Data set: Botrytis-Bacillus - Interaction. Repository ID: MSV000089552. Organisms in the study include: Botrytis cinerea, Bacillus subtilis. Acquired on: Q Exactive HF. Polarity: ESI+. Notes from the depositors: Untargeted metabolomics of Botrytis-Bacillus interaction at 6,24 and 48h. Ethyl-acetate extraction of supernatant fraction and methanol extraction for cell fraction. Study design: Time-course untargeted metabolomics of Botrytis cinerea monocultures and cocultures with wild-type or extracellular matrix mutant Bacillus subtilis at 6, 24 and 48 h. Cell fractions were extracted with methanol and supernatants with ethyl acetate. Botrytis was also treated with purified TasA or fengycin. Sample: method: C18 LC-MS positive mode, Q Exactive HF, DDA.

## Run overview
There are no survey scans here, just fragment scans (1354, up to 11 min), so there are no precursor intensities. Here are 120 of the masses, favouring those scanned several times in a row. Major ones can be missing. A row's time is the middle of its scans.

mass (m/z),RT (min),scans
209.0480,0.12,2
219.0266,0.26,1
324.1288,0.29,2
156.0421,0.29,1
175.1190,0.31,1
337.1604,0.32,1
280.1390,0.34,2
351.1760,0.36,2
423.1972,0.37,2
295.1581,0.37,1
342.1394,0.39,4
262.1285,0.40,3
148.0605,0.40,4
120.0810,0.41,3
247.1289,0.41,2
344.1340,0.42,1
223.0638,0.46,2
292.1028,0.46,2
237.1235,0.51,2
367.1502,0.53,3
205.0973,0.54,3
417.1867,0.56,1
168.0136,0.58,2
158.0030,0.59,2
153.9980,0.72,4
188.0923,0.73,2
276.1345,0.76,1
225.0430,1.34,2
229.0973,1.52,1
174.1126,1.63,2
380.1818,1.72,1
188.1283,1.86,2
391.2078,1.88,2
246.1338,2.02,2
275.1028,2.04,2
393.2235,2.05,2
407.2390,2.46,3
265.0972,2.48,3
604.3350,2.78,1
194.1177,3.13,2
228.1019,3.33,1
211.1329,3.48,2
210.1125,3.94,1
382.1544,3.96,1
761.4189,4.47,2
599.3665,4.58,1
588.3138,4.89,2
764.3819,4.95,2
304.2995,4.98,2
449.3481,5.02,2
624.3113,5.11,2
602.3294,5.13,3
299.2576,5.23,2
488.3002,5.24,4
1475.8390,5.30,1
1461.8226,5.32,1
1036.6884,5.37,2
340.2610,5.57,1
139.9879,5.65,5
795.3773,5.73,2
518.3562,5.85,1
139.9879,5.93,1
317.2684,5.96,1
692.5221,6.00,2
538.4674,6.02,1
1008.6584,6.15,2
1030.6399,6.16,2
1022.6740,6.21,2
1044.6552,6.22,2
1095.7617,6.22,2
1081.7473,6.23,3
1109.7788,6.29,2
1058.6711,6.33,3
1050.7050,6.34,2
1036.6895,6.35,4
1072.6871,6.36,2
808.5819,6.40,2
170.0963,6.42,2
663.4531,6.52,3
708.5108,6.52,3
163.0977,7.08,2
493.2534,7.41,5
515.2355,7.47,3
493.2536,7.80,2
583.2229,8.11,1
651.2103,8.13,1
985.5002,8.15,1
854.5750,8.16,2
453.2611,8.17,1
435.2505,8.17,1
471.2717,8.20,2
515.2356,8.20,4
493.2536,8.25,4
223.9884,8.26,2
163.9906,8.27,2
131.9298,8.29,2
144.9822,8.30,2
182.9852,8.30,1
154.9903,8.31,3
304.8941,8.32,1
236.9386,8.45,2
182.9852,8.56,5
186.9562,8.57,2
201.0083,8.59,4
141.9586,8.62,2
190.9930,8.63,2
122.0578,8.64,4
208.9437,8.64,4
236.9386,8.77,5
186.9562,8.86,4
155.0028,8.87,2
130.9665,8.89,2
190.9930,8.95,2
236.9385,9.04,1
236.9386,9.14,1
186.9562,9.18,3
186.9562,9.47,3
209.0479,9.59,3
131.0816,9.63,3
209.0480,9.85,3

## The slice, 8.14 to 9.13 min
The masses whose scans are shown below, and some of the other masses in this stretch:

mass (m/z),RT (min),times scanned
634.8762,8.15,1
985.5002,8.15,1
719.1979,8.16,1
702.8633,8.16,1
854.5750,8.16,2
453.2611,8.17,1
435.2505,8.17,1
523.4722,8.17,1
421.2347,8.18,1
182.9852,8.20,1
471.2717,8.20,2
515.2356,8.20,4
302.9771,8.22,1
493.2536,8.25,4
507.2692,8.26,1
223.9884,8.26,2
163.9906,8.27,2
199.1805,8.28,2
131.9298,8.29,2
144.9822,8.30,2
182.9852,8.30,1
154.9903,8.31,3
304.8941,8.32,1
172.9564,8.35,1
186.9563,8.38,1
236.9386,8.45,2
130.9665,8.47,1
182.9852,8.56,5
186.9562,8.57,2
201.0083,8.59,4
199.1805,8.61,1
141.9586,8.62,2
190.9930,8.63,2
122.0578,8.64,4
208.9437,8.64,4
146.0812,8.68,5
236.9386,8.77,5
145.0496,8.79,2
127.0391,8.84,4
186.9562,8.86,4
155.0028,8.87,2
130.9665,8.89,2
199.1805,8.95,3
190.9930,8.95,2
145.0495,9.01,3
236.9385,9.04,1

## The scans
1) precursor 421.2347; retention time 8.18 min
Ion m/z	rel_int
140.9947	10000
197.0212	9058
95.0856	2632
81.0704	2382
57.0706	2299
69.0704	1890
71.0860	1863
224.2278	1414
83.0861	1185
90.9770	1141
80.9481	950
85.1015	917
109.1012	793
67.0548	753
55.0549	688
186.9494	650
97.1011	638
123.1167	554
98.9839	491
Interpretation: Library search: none. Tentative formulas, best first: C20H38O7P+ 0.52; C25H34NaO4+ 0.13. The first would be C20H37O7P as [M+H]+. If C20H38O7P+: peaks explained: 197.0212 C5H10O6P+, 140.9947 C2H6O5P+, 123.1167 C9H15+, 109.1012 C8H13+, 98.9839 H4O4P+, 97.1011 C7H13+, 95.0856 C7H11+, 85.1015 C6H13+, 83.0861 C6H11+, 81.0704 C6H9+, 71.0860 C5H11+, 69.0704 C5H9+, 67.0548 C5H7+, 57.0706 C4H9+, 55.0549 C4H7+.

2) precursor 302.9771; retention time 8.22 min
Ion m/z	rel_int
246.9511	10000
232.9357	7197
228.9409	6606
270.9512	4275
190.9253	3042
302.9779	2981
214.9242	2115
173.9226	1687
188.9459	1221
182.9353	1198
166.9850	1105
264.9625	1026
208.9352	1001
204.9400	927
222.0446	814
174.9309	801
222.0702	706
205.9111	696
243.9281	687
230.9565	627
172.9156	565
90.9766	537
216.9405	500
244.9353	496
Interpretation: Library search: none. Tentative formulas, best first: C9H8ClN4O2S2+ 0.40. Neutral losses: CH4O to 270.9512.

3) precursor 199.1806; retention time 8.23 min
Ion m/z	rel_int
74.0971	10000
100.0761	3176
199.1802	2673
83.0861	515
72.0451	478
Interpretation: Likely formula C11H22N2O ([M+H]+, ion C11H23N2O+). Class: Organic carbonic acids and derivatives.
Peak assignments:
- m/z 72.0451 C3H6NO+
- m/z 74.0971 C4H12N+
- m/z 83.0861 C6H11+
- m/z 100.0761 C5H10NO+ loss of C6H13N
- m/z 199.1802 C11H23N2O+ precursor
Candidates for C11H22N2O [M+H]+, with the chance of each:
- 3-cyclohexyl-1,1-diethylurea, CCN(CC)C(=O)NC1CCCCC1, p=20%
- other, p=80%

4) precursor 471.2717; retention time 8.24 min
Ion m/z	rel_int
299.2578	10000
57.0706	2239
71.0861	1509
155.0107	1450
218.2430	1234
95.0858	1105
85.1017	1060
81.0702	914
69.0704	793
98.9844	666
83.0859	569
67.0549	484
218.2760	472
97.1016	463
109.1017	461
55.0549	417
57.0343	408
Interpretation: Lipid LPG 15:0 (C21H43O9P, [M+H]+); chains and positions are not fixed.
Peak assignments:
- m/z 55.0549 C4H7+
- m/z 57.0343 C3H5O+
- m/z 57.0706 C4H9+
- m/z 67.0549 C5H7+
- m/z 69.0704 C5H9+
- m/z 71.0861 C5H11+
- m/z 81.0702 C6H9+
- m/z 83.0859 C6H11+
- m/z 85.1017 C6H13+
- m/z 95.0858 C7H11+
- m/z 97.1016 C7H13+
- m/z 98.9844 H4O4P+
- m/z 109.1017 C8H13+
- m/z 155.0107 C3H8O5P+
- m/z 299.2578 C18H35O3+

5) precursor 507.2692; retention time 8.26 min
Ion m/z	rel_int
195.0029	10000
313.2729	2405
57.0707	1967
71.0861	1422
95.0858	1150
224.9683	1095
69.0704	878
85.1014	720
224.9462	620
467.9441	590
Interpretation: Likely the lipid LPG 16:0 (C22H45O9P, [M+Na]+).
Peak assignments:
- m/z 57.0707 C4H9+
- m/z 69.0704 C5H9+
- m/z 71.0861 C5H11+
- m/z 85.1014 C6H13+
- m/z 95.0858 C7H11+
- m/z 195.0029 C3H9NaO6P+

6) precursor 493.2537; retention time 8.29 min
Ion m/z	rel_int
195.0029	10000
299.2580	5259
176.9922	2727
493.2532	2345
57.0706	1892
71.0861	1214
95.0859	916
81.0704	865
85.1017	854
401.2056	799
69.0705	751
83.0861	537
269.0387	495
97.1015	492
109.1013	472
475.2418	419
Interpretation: Appears at about the same time as scan 4, and the two masses fit one molecule, C21H43O9P, as [M+H]+ there and [M+Na]+ here. Lipid LPG 15:0 (C21H43O9P, [M+Na]+); chains and positions are not fixed.
Peak assignments:
- m/z 57.0706 C4H9+
- m/z 69.0705 C5H9+
- m/z 71.0861 C5H11+
- m/z 81.0704 C6H9+
- m/z 83.0861 C6H11+
- m/z 85.1017 C6H13+
- m/z 95.0859 C7H11+
- m/z 97.1015 C7H13+
- m/z 109.1013 C8H13+
- m/z 176.9922 C3H7NaO5P+
- m/z 195.0029 C3H9NaO6P+
- m/z 299.2580 C18H35O3+
- m/z 401.2056 C18H35NaO6P+ loss of C3H8O3
- m/z 493.2532 C21H43NaO9P+ precursor

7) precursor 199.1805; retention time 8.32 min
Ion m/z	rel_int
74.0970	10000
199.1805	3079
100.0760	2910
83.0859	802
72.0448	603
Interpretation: Likely formula C11H22N2O ([M+H]+, ion C11H23N2O+). Class: Organic carbonic acids and derivatives.
Peak assignments:
- m/z 72.0448 C3H6NO+
- m/z 74.0970 C4H12N+
- m/z 83.0859 C6H11+
- m/z 100.0760 C5H10NO+ loss of C6H13N
- m/z 199.1805 C11H23N2O+ precursor
Candidates for C11H22N2O [M+H]+, with the chance of each:
- 3-cyclohexyl-1,1-diethylurea, CCN(CC)C(=O)NC1CCCCC1, p=20%
- other, p=80%

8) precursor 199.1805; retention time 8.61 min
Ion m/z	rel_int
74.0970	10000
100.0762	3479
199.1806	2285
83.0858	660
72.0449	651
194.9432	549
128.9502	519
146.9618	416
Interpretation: Likely formula C11H22N2O ([M+H]+, ion C11H23N2O+). Class: Organic carbonic acids and derivatives.
Peak assignments:
- m/z 72.0449 C3H6NO+
- m/z 74.0970 C4H12N+
- m/z 83.0858 C6H11+
- m/z 100.0762 C5H10NO+ loss of C6H13N
- m/z 199.1806 C11H23N2O+ precursor
Candidates for C11H22N2O [M+H]+, with the chance of each:
- 3-cyclohexyl-1,1-diethylurea, CCN(CC)C(=O)NC1CCCCC1, p=20%
- other, p=80%

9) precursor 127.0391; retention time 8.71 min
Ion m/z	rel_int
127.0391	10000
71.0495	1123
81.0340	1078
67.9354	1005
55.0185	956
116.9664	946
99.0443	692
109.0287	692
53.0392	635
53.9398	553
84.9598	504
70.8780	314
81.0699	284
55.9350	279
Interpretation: Composition C6H7O3+; not identified further. Class: Pyrans.
Peak assignments:
- m/z 53.0392 C4H5+ loss of C2H2O3
- m/z 55.0185 C3H3O+ loss of C3H4O2
- m/z 71.0495 C4H7O+ loss of C2O2
- m/z 81.0340 C5H5O+ loss of CH2O2
- m/z 99.0443 C5H7O2+ loss of CO
- m/z 109.0287 C6H5O2+ loss of H2O
- m/z 127.0391 C6H7O3+ precursor

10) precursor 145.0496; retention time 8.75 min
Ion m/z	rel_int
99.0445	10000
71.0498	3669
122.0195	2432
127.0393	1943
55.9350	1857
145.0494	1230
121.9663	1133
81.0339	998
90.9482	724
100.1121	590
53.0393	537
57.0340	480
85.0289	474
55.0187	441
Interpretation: Composition C6H9O4+; not identified further.
Peak assignments:
- m/z 53.0393 C4H5+ loss of C2H4O4
- m/z 55.0187 C3H3O+ loss of C3H6O3
- m/z 57.0340 C3H5O+ loss of C3H4O3
- m/z 71.0498 C4H7O+ loss of C2H2O3
- m/z 81.0339 C5H5O+ loss of CH2O2 + H2O
- m/z 85.0289 C4H5O2+ loss of C2H4O2
- m/z 99.0445 C5H7O2+ loss of CH2O2
- m/z 127.0393 C6H7O3+ loss of H2O
- m/z 145.0494 C6H9O4+ precursor

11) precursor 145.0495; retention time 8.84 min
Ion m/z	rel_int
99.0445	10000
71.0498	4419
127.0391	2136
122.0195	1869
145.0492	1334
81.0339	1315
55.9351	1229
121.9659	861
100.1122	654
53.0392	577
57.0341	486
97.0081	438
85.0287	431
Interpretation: Composition C6H9O4+; not identified further.
Peak assignments:
- m/z 53.0392 C4H5+ loss of C2H4O4
- m/z 57.0341 C3H5O+ loss of C3H4O3
- m/z 71.0498 C4H7O+ loss of C2H2O3
- m/z 81.0339 C5H5O+ loss of CH2O2 + H2O
- m/z 85.0287 C4H5O2+ loss of C2H4O2
- m/z 99.0445 C5H7O2+ loss of CH2O2
- m/z 127.0391 C6H7O3+ loss of H2O
- m/z 145.0492 C6H9O4+ precursor

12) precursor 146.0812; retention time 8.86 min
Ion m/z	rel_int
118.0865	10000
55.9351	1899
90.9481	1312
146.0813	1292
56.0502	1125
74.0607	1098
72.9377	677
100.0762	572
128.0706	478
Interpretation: Composition C6H12NO3+; not identified further.
Peak assignments:
- m/z 56.0502 C3H6N+ loss of C3H6O3
- m/z 74.0607 C3H8NO+ loss of C3H4O2
- m/z 100.0762 C5H10NO+ loss of CH2O2
- m/z 118.0865 C5H12NO2+ loss of CO
- m/z 128.0706 C6H10NO2+ loss of H2O
- m/z 146.0813 C6H12NO3+ precursor
Candidates, with the chance of each:
- 4-(2-hydroxyethyl)morpholin-2-one, O=C1CN(CCO)CCO1 as [M+H]+, p=34%
- Bicine, O=C(O)CN(CCO)CCO as [M+H-H2O]+, p=25%
- other, p=41%

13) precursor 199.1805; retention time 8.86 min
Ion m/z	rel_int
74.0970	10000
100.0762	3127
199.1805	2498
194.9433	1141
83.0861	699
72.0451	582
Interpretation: Likely formula C11H22N2O ([M+H]+, ion C11H23N2O+). Class: Organic carbonic acids and derivatives.
Peak assignments:
- m/z 72.0451 C3H6NO+
- m/z 74.0970 C4H12N+
- m/z 83.0861 C6H11+
- m/z 100.0762 C5H10NO+ loss of C6H13N
- m/z 199.1805 C11H23N2O+ precursor
Candidates for C11H22N2O [M+H]+, with the chance of each:
- 3-cyclohexyl-1,1-diethylurea, CCN(CC)C(=O)NC1CCCCC1, p=20%
- other, p=80%

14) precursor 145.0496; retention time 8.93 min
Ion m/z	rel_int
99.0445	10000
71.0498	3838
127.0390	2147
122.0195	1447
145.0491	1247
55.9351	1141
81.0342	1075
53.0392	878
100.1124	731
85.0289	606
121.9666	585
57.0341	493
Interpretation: Composition C6H9O4+; not identified further. May be an in-source fragment.
Peak assignments:
- m/z 53.0392 C4H5+ loss of C2H4O4
- m/z 57.0341 C3H5O+ loss of C3H4O3
- m/z 71.0498 C4H7O+ loss of C2H2O3
- m/z 81.0342 C5H5O+ loss of CH2O2 + H2O
- m/z 85.0289 C4H5O2+ loss of C2H4O2
- m/z 99.0445 C5H7O2+ loss of CH2O2
- m/z 127.0390 C6H7O3+ loss of H2O
- m/z 145.0491 C6H9O4+ precursor

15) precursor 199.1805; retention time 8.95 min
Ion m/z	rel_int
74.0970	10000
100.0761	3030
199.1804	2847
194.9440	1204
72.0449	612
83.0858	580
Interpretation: Likely formula C11H22N2O ([M+H]+, ion C11H23N2O+).
Peak assignments:
- m/z 72.0449 C3H6NO+
- m/z 74.0970 C4H12N+
- m/z 83.0858 C6H11+
- m/z 100.0761 C5H10NO+ loss of C6H13N
- m/z 199.1804 C11H23N2O+ precursor
Candidates for C11H22N2O [M+H]+, with the chance of each:
- 3-cyclohexyl-1,1-diethylurea, CCN(CC)C(=O)NC1CCCCC1, p=20%
- other, p=80%

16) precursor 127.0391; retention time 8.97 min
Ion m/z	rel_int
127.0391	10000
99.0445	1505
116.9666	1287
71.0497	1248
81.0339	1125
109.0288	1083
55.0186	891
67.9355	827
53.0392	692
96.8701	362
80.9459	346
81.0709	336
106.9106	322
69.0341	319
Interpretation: Composition C6H7O3+; not identified further.
Peak assignments:
- m/z 53.0392 C4H5+ loss of C2H2O3
- m/z 55.0186 C3H3O+ loss of C3H4O2
- m/z 69.0341 C4H5O+ loss of C2H2O2
- m/z 71.0497 C4H7O+ loss of C2O2
- m/z 81.0339 C5H5O+ loss of CH2O2
- m/z 99.0445 C5H7O2+ loss of CO
- m/z 109.0288 C6H5O2+ loss of H2O
- m/z 127.0391 C6H7O3+ precursor

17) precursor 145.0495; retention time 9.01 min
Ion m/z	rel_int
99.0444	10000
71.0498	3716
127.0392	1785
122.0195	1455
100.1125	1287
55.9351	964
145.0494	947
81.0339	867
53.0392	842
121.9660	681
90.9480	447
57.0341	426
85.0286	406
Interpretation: Composition C6H9O4+; not identified further.
Peak assignments:
- m/z 53.0392 C4H5+ loss of C2H4O4
- m/z 57.0341 C3H5O+ loss of C3H4O3
- m/z 71.0498 C4H7O+ loss of C2H2O3
- m/z 81.0339 C5H5O+ loss of CH2O2 + H2O
- m/z 85.0286 C4H5O2+ loss of C2H4O2
- m/z 99.0444 C5H7O2+ loss of CH2O2
- m/z 127.0392 C6H7O3+ loss of H2O
- m/z 145.0494 C6H9O4+ precursor

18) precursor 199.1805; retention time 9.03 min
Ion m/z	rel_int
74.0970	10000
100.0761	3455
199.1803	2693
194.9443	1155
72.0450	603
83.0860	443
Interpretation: Likely formula C11H22N2O ([M+H]+, ion C11H23N2O+). Class: Organic carbonic acids and derivatives.
Peak assignments:
- m/z 72.0450 C3H6NO+
- m/z 74.0970 C4H12N+
- m/z 83.0860 C6H11+
- m/z 100.0761 C5H10NO+ loss of C6H13N
- m/z 199.1803 C11H23N2O+ precursor
Candidates for C11H22N2O [M+H]+, with the chance of each:
- 3-cyclohexyl-1,1-diethylurea, CCN(CC)C(=O)NC1CCCCC1, p=20%
- other, p=80%

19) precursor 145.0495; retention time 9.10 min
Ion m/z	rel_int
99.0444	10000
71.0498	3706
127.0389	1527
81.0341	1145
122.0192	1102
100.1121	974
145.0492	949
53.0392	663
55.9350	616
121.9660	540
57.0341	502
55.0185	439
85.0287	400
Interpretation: Composition C6H9O4+; not identified further.
Peak assignments:
- m/z 53.0392 C4H5+ loss of C2H4O4
- m/z 55.0185 C3H3O+ loss of C3H6O3
- m/z 57.0341 C3H5O+ loss of C3H4O3
- m/z 71.0498 C4H7O+ loss of C2H2O3
- m/z 81.0341 C5H5O+ loss of CH2O2 + H2O
- m/z 85.0287 C4H5O2+ loss of C2H4O2
- m/z 99.0444 C5H7O2+ loss of CH2O2
- m/z 127.0389 C6H7O3+ loss of H2O
- m/z 145.0492 C6H9O4+ precursor

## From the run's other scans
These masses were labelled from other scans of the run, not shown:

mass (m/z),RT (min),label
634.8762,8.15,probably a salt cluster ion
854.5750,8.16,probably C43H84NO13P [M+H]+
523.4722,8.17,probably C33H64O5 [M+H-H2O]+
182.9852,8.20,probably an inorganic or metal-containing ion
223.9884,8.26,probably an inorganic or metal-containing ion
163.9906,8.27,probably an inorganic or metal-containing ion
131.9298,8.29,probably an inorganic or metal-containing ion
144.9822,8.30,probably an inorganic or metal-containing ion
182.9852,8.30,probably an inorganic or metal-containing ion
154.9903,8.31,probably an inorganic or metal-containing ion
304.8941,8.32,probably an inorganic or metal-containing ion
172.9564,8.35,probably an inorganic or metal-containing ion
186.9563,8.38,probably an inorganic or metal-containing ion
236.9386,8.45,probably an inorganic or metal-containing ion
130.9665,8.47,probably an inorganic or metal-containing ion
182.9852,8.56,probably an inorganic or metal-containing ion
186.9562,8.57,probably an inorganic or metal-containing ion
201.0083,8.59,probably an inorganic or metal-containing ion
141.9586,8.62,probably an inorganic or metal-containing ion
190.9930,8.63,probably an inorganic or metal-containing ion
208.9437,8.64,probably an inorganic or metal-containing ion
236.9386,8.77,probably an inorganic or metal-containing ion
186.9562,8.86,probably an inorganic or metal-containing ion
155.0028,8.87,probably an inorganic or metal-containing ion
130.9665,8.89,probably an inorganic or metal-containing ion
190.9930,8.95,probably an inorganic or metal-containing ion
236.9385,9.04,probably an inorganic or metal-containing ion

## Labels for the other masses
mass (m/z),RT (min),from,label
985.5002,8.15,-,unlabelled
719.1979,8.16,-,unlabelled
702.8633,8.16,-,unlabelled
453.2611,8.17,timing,probably [M+H-H2O]+ of the molecule that gives 471.2717 (LPG 15:0)
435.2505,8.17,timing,probably [M+H-2H2O]+ of the molecule that gives 471.2717 (LPG 15:0)
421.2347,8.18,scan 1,unlabelled
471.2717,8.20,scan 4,"LPG 15:0, C21H43O9P [M+H]+"
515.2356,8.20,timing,probably [M+2Na-H]+ of the molecule that gives 471.2717 (LPG 15:0)
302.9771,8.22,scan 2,unlabelled
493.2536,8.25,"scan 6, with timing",probably [M+Na]+ of the molecule that gives 471.2717 (LPG 15:0)
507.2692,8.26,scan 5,"likely LPG 16:0, C22H45O9P [M+Na]+"
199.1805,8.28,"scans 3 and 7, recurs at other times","probably C11H22N2O [M+H]+ (perhaps background, or a peak's tail)"
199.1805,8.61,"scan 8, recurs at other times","probably C11H22N2O [M+H]+ (perhaps background, or a peak's tail)"
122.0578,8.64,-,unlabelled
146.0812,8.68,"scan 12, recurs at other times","C6H12NO3+ (perhaps background, or a peak's tail)"
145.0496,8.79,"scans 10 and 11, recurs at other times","C6H9O4+ (perhaps background, or a peak's tail)"
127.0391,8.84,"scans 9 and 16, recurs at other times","C6H7O3+ (perhaps background, or a peak's tail)"
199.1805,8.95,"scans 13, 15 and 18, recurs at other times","probably C11H22N2O [M+H]+ (perhaps background, or a peak's tail)"
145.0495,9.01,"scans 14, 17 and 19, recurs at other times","C6H9O4+ (perhaps background, or a peak's tail)"

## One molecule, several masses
- At 8.20 min, 5 masses probably come from one molecule, LPG 15:0 (C21H43O9P): 471.2717 [M+H]+, 493.2536 [M+Na]+, 453.2611 [M+H-H2O]+, 435.2505 [M+H-2H2O]+ and 515.2356 [M+2Na-H]+.